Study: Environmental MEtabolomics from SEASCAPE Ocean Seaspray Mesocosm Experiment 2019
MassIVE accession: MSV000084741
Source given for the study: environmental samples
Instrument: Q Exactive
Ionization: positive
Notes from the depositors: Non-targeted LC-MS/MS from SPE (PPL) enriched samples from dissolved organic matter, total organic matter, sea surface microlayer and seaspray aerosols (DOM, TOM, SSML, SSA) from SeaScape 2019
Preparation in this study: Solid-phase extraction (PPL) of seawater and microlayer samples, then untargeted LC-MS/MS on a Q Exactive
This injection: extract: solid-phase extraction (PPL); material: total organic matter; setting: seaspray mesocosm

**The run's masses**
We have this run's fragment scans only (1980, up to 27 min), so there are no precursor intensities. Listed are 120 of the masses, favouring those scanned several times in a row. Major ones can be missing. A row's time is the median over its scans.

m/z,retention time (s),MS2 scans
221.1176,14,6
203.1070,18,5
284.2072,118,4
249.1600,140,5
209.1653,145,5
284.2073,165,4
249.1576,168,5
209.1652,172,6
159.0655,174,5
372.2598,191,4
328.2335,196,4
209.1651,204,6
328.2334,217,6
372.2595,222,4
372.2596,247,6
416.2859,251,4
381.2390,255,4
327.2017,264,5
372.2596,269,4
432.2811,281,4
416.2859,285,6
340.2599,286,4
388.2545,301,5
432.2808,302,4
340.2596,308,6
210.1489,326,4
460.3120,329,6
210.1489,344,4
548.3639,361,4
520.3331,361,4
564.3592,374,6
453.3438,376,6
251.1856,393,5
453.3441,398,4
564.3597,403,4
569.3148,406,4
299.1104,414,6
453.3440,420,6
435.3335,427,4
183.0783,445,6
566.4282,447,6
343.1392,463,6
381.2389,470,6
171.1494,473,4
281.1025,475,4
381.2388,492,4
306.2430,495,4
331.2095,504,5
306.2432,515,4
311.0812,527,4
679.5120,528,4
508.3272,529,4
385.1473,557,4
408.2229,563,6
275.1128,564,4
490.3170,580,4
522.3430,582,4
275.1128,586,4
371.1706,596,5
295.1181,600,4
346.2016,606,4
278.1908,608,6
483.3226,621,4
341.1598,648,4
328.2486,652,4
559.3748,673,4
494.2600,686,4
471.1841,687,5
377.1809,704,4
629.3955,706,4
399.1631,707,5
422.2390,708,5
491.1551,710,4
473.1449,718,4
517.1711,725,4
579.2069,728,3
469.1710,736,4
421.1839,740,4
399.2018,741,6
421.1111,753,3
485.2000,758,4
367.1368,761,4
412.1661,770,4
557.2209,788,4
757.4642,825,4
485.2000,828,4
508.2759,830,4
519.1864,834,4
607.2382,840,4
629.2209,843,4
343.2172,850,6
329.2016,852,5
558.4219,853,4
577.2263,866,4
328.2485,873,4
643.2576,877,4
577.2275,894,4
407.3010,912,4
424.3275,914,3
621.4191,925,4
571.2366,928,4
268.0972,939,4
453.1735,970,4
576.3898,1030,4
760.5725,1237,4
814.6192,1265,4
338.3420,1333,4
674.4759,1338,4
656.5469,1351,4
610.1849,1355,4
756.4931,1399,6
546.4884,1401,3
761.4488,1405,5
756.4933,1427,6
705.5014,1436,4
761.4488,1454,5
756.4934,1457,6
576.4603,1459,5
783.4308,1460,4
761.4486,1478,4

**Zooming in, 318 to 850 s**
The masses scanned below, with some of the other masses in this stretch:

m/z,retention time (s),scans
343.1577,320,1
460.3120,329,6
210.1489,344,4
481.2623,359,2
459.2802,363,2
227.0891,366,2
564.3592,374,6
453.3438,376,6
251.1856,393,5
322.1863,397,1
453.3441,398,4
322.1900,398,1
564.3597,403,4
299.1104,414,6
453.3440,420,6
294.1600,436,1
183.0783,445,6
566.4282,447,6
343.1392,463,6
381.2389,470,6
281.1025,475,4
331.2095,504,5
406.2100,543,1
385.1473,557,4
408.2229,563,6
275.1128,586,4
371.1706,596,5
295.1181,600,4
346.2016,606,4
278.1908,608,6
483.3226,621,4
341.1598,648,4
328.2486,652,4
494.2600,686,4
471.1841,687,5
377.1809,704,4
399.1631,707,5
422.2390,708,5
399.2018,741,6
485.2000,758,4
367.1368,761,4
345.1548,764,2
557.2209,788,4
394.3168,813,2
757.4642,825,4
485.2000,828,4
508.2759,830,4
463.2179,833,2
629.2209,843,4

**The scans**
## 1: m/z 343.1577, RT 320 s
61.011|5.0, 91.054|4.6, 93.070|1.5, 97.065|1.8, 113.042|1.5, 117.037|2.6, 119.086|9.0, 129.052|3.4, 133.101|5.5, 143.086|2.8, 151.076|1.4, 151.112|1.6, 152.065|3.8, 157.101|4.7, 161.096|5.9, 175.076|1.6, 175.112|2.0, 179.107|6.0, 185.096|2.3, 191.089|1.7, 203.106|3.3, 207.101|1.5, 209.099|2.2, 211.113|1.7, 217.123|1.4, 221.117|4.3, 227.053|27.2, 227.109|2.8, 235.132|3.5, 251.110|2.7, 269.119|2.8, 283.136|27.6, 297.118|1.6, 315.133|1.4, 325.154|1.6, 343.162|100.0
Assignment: Neutral losses: C2H4O2 to 283.136. By mass alone: 157.101 C12H13+, 151.112 C10H15O+, 151.076 C9H11O2+, 143.086 C11H11+, 133.101 C10H13+, 119.086 C9H11+, 97.065 C6H9O+, 93.070 C7H9+, 91.054 C7H7+. Ranked ion formulas (unconfirmed): C17H27O5S+, score 0.22. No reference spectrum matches.

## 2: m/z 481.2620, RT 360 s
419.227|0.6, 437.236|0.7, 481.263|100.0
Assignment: C20H42O11, seen as [M+Na]+; assigned to decaethylene glycol, OCCOCCOCCOCCOCCOCCOCCOCCOCCOCCO. Estimated probability 1.00. Class: Organooxygen compounds.
Chance of each structure for C20H42O11 [M+Na]+: decaethylene glycol, OCCOCCOCCOCCOCCOCCOCCOCCOCCOCCO, p=100%; not listed, p=0%
Peak formulas, by exact mass: 437.236 C18H38NaO10+ (C2H4O lost); 481.263 precursor

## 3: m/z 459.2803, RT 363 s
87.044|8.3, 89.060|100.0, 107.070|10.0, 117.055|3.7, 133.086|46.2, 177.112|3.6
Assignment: Appears at about the same time as scan 2, and together they fit one molecule, C20H42O11, as [M+Na]+ there and [M+H]+ here. [M+H]+ of C20H42O11, probably decaethylene glycol, OCCOCCOCCOCCOCCOCCOCCOCCOCCOCCO. Estimated probability 0.79.
Chance of each structure for C20H42O11 [M+H]+: decaethylene glycol, OCCOCCOCCOCCOCCOCCOCCOCCOCCOCCO, p=79%; not listed, p=21%
Peak formulas, by exact mass: 87.044 C4H7O2+; 89.060 C4H9O2+ (*CCOCCO); 107.070 C4H11O3+ (*OCCOCCO); 133.086 C6H13O3+ (*CCOCCOCCO)

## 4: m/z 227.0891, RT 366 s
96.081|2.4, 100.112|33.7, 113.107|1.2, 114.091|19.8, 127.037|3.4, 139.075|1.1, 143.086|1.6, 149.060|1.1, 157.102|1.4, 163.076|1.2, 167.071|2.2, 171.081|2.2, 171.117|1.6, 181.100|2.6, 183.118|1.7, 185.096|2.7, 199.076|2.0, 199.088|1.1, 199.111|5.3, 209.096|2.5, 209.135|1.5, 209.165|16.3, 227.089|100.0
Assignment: By mass alone: 96.081 C6H10N+. No confident formula. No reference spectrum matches.

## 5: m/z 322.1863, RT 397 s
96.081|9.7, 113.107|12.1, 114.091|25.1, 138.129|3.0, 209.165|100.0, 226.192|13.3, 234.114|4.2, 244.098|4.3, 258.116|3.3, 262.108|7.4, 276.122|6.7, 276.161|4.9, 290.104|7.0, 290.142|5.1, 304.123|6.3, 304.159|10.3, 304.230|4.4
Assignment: By mass alone: 114.091 C6H12NO+, 113.107 C6H13N2+, 96.081 C6H10N+. No confident formula. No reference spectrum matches.

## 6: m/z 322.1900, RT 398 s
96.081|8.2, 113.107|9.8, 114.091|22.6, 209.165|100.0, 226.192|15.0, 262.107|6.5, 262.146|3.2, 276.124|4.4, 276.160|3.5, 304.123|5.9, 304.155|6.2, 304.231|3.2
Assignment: By mass alone: 114.091 C6H12NO+, 113.107 C6H13N2+, 96.081 C6H10N+. No confident formula. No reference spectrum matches.

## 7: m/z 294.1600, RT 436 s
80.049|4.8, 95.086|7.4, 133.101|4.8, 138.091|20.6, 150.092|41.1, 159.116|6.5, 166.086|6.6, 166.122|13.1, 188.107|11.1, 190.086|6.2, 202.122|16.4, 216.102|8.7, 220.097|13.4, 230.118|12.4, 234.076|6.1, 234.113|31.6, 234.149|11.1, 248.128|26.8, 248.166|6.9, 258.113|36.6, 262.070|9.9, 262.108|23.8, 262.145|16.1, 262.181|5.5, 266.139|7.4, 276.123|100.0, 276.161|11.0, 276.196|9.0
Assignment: By mass alone: 138.091 C8H12NO+, 95.086 C7H11+. No confident formula. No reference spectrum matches.

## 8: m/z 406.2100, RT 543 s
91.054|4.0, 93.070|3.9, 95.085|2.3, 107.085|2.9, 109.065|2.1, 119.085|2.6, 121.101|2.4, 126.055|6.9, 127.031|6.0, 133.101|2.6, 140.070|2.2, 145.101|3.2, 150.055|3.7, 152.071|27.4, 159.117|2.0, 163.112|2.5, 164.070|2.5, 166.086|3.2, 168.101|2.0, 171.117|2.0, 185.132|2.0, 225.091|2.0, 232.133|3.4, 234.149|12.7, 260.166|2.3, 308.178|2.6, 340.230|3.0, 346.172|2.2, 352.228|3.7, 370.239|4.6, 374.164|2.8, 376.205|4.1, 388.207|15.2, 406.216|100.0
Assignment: By mass alone: 171.117 C13H15+, 163.112 C11H15O+, 159.117 C12H15+, 152.071 C8H10NO2+, 145.101 C11H13+, 140.070 C7H10NO2+, 133.101 C10H13+, 126.055 C6H8NO2+, 121.101 C9H13+, 119.085 C9H11+, 109.065 C7H9O+, 107.085 C8H11+, 95.085 C7H11+, 93.070 C7H9+, 91.054 C7H7+. No confident formula. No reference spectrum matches.

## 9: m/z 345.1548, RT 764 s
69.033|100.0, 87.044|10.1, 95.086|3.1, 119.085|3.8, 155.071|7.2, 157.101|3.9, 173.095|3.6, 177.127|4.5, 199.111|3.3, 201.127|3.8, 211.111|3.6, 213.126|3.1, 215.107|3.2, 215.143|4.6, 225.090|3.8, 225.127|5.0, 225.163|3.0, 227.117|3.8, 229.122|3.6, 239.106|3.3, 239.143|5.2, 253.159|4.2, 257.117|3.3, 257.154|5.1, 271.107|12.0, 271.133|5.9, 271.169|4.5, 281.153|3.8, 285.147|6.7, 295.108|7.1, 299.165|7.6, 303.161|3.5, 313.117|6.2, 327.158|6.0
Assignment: Tentatively CC1CC(=O)OC(C)CC(=O)OC(C)CC(=O)OC(C)CC(=O)O1 (C16H24O8, [M+H]+). Another ion of the same compound would help confirm this. Estimated probability 0.64.
Peak formulas, by exact mass: 69.033 C4H5O+; 87.044 C4H7O2+; 155.071 C8H11O3+; 177.127 C12H17O+; 215.143 C15H19O+

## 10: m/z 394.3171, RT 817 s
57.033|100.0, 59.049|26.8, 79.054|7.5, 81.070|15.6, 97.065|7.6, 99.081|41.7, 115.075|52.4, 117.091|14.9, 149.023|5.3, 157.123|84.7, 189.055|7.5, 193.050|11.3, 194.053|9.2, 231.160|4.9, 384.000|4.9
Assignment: Ion C20H44NO6+, likely [M+NH4]+ of C20H40O6; structure open. Estimated probability 0.97.
Chance of each structure for C20H40O6 [M+NH4]+: C=CCOCC(C)OCC(C)OCC(C)OCC(C)OCC(C)OCC (in silico), p=8%; C=CCOC(C)COC(C)COC(C)COC(C)COC(C)COCC (in silico), p=4%; not listed, p=88%
Peak formulas, by exact mass: 57.033 C3H5O+; 59.049 C3H7O+; 79.054 C6H7+; 81.070 C6H9+; 97.065 C6H9O+; 99.081 C6H11O+; 115.075 C6H11O2+; 117.091 C6H13O2+; 157.123 C9H17O2+

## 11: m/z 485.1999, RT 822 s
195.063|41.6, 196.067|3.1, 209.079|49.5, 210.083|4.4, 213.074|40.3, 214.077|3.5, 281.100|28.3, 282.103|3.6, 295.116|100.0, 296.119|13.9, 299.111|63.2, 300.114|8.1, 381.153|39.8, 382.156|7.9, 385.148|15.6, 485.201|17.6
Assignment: Ion C21H34NaO11+, likely [M+Na]+ of C21H34O11; structure open. Estimated probability 1.00.
Chance of each structure for C21H34O11 [M+Na]+: COC(=O)CC(C)OC(=O)CC(C)OC(=O)CC(C)OC(=O)CC(C)OC(=O)CC(C)O (in silico), p=23%; not listed, p=77%
Peak formulas, by exact mass: 195.063 C8H12NaO4+; 209.079 C9H14NaO4+; 213.074 C8H14NaO5+; 281.100 C12H18NaO6+; 295.116 C13H20NaO6+; 299.111 C12H20NaO7+; 381.153 C17H26NaO8+; 385.148 C16H26NaO9+; 485.201 precursor

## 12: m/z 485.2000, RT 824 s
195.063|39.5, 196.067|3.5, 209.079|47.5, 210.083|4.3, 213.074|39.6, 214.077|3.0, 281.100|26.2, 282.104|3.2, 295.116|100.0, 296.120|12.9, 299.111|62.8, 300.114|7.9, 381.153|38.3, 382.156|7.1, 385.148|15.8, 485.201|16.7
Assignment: Ion C21H34NaO11+, likely [M+Na]+ of C21H34O11; structure open. Estimated probability 1.00.
Chance of each structure for C21H34O11 [M+Na]+: COC(=O)CC(C)OC(=O)CC(C)OC(=O)CC(C)OC(=O)CC(C)OC(=O)CC(C)O (in silico), p=23%; not listed, p=77%
Peak formulas, by exact mass: 195.063 C8H12NaO4+; 209.079 C9H14NaO4+; 213.074 C8H14NaO5+; 281.100 C12H18NaO6+; 295.116 C13H20NaO6+; 299.111 C12H20NaO7+; 381.153 C17H26NaO8+; 385.148 C16H26NaO9+; 485.201 precursor

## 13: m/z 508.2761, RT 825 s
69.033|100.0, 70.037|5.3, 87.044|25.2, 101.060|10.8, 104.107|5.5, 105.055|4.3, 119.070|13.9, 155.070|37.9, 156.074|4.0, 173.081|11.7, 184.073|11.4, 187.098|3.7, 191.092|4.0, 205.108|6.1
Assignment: The ion is C23H42NO11+. Estimated probability 0.94.
Peak formulas, by exact mass: 69.033 C4H5O+; 87.044 C4H7O2+; 101.060 C5H9O2+; 105.055 C4H9O3+; 119.070 C5H11O3+; 155.070 C8H11O3+; 173.081 C8H13O4+; 205.108 C9H17O5+

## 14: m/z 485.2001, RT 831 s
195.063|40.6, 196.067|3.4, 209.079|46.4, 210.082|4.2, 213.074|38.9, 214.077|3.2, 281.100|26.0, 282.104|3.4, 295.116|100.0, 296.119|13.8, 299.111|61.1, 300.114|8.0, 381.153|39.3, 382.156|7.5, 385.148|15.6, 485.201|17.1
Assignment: Ion C21H34NaO11+, likely [M+Na]+ of C21H34O11; structure open. Estimated probability 0.99. Class: Carboxylic acids and derivatives.
Chance of each structure for C21H34O11 [M+Na]+: COC(=O)CC(C)OC(=O)CC(C)OC(=O)CC(C)OC(=O)CC(C)OC(=O)CC(C)O (in silico), p=23%; not listed, p=77%
Peak formulas, by exact mass: 195.063 C8H12NaO4+; 209.079 C9H14NaO4+; 213.074 C8H14NaO5+; 281.100 C12H18NaO6+; 295.116 C13H20NaO6+; 299.111 C12H20NaO7+; 381.153 C17H26NaO8+; 385.148 C16H26NaO9+; 485.201 precursor

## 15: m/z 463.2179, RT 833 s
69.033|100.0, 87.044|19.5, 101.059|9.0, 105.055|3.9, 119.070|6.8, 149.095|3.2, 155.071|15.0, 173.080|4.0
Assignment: The ion is C21H35O11+. Estimated probability 0.99.
Peak formulas, by exact mass: 69.033 C4H5O+; 87.044 C4H7O2+; 101.059 C5H9O2+; 119.070 C5H11O3+; 155.071 C8H11O3+; 173.080 C8H13O4+

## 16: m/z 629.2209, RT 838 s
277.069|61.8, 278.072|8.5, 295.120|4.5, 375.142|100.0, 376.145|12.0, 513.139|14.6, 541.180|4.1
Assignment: Ion C30H38NaO13+, likely [M+Na]+ of C30H38O13; structure open. Estimated probability 0.98.
Peak formulas, by exact mass: 277.069 C12H14NaO6+; 375.142 C18H24NaO7+

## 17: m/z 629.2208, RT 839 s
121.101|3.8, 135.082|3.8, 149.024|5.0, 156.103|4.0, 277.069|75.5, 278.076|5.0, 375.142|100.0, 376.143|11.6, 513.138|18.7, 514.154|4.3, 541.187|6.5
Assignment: Ion C30H38NaO13+, likely [M+Na]+ of C30H38O13; structure open. Estimated probability 0.97.
Peak formulas, by exact mass: 149.024 C8H5O3+; 277.069 C12H14NaO6+; 375.142 C18H24NaO7+; 513.138 C24H26NaO11+

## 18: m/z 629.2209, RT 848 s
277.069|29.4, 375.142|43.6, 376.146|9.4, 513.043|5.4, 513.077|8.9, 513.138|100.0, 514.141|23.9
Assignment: Ion C30H38NaO13+, likely [M+Na]+ of C30H38O13; structure open. Estimated probability 0.98.
Peak formulas, by exact mass: 277.069 C12H14NaO6+; 375.142 C18H24NaO7+; 513.138 C24H26NaO11+

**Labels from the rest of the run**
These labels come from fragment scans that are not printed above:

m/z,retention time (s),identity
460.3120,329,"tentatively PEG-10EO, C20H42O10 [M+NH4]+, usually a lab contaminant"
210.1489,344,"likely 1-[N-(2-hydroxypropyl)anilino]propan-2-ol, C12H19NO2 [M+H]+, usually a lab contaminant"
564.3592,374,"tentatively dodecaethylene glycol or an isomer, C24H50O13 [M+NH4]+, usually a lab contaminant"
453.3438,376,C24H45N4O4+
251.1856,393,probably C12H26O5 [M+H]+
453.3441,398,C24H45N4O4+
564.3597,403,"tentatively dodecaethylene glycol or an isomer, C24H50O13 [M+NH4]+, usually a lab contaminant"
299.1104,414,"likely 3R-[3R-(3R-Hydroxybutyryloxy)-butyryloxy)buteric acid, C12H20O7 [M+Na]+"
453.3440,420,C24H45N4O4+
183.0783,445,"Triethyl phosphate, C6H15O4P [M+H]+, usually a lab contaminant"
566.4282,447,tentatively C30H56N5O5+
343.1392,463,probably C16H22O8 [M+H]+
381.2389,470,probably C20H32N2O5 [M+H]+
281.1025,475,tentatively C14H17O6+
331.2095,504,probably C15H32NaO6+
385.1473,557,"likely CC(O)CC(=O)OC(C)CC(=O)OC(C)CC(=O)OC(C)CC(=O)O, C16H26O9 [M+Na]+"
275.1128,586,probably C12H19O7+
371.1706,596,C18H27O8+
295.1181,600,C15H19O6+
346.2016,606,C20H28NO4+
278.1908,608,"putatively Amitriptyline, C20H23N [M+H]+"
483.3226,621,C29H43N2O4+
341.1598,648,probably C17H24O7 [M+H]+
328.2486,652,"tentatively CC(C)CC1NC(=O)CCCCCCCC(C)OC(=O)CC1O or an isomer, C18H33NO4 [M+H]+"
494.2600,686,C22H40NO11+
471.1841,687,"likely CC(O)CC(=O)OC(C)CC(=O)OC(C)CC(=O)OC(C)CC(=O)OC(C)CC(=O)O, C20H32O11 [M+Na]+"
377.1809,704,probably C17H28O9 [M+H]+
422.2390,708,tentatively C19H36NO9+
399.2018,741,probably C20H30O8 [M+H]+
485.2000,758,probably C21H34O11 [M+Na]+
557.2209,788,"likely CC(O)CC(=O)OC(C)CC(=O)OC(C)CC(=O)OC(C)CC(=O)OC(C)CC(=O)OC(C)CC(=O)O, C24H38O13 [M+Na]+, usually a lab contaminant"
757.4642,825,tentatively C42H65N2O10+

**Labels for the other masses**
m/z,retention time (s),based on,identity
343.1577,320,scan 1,unknown
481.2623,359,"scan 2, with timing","probably [M+Na]+ of the molecule that gives 459.2802 (likely decaethylene glycol), usually a lab contaminant"
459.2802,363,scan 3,"likely decaethylene glycol, C20H42O11 [M+H]+, usually a lab contaminant"
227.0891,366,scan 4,unknown
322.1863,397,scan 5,unknown
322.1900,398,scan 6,unknown
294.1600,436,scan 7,unknown
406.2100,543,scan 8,unknown
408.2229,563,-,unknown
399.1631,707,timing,probably [M+Na]+ of the molecule that gives 377.1809 (C17H28O9)
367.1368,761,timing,probably [M+Na]+ of the molecule that gives 345.1548 (tentatively CC1CC(=O)OC(C)CC(=O)OC(C)CC(=O)OC(C)CC(=O)O1)
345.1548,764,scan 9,"tentatively CC1CC(=O)OC(C)CC(=O)OC(C)CC(=O)OC(C)CC(=O)O1, C16H24O8 [M+H]+"
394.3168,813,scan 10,probably C20H40O6 [M+NH4]+
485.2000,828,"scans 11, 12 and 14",probably C21H34O11 [M+Na]+
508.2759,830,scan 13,C23H42NO11+
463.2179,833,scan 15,C21H35O11+
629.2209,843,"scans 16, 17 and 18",probably C30H38O13 [M+Na]+

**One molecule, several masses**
- At 363 s, 2 masses probably come from one molecule, likely decaethylene glycol (C20H42O11), usually a lab contaminant: 459.2802 [M+H]+ and 481.2623 [M+Na]+.
- At 704 s, 2 masses probably come from one molecule, C17H28O9: 377.1809 [M+H]+ and 399.1631 [M+Na]+.
- At 764 s, 2 masses probably come from one molecule, tentatively CC1CC(=O)OC(C)CC(=O)OC(C)CC(=O)OC(C)CC(=O)O1 (C16H24O8): 345.1548 [M+H]+ and 367.1368 [M+Na]+.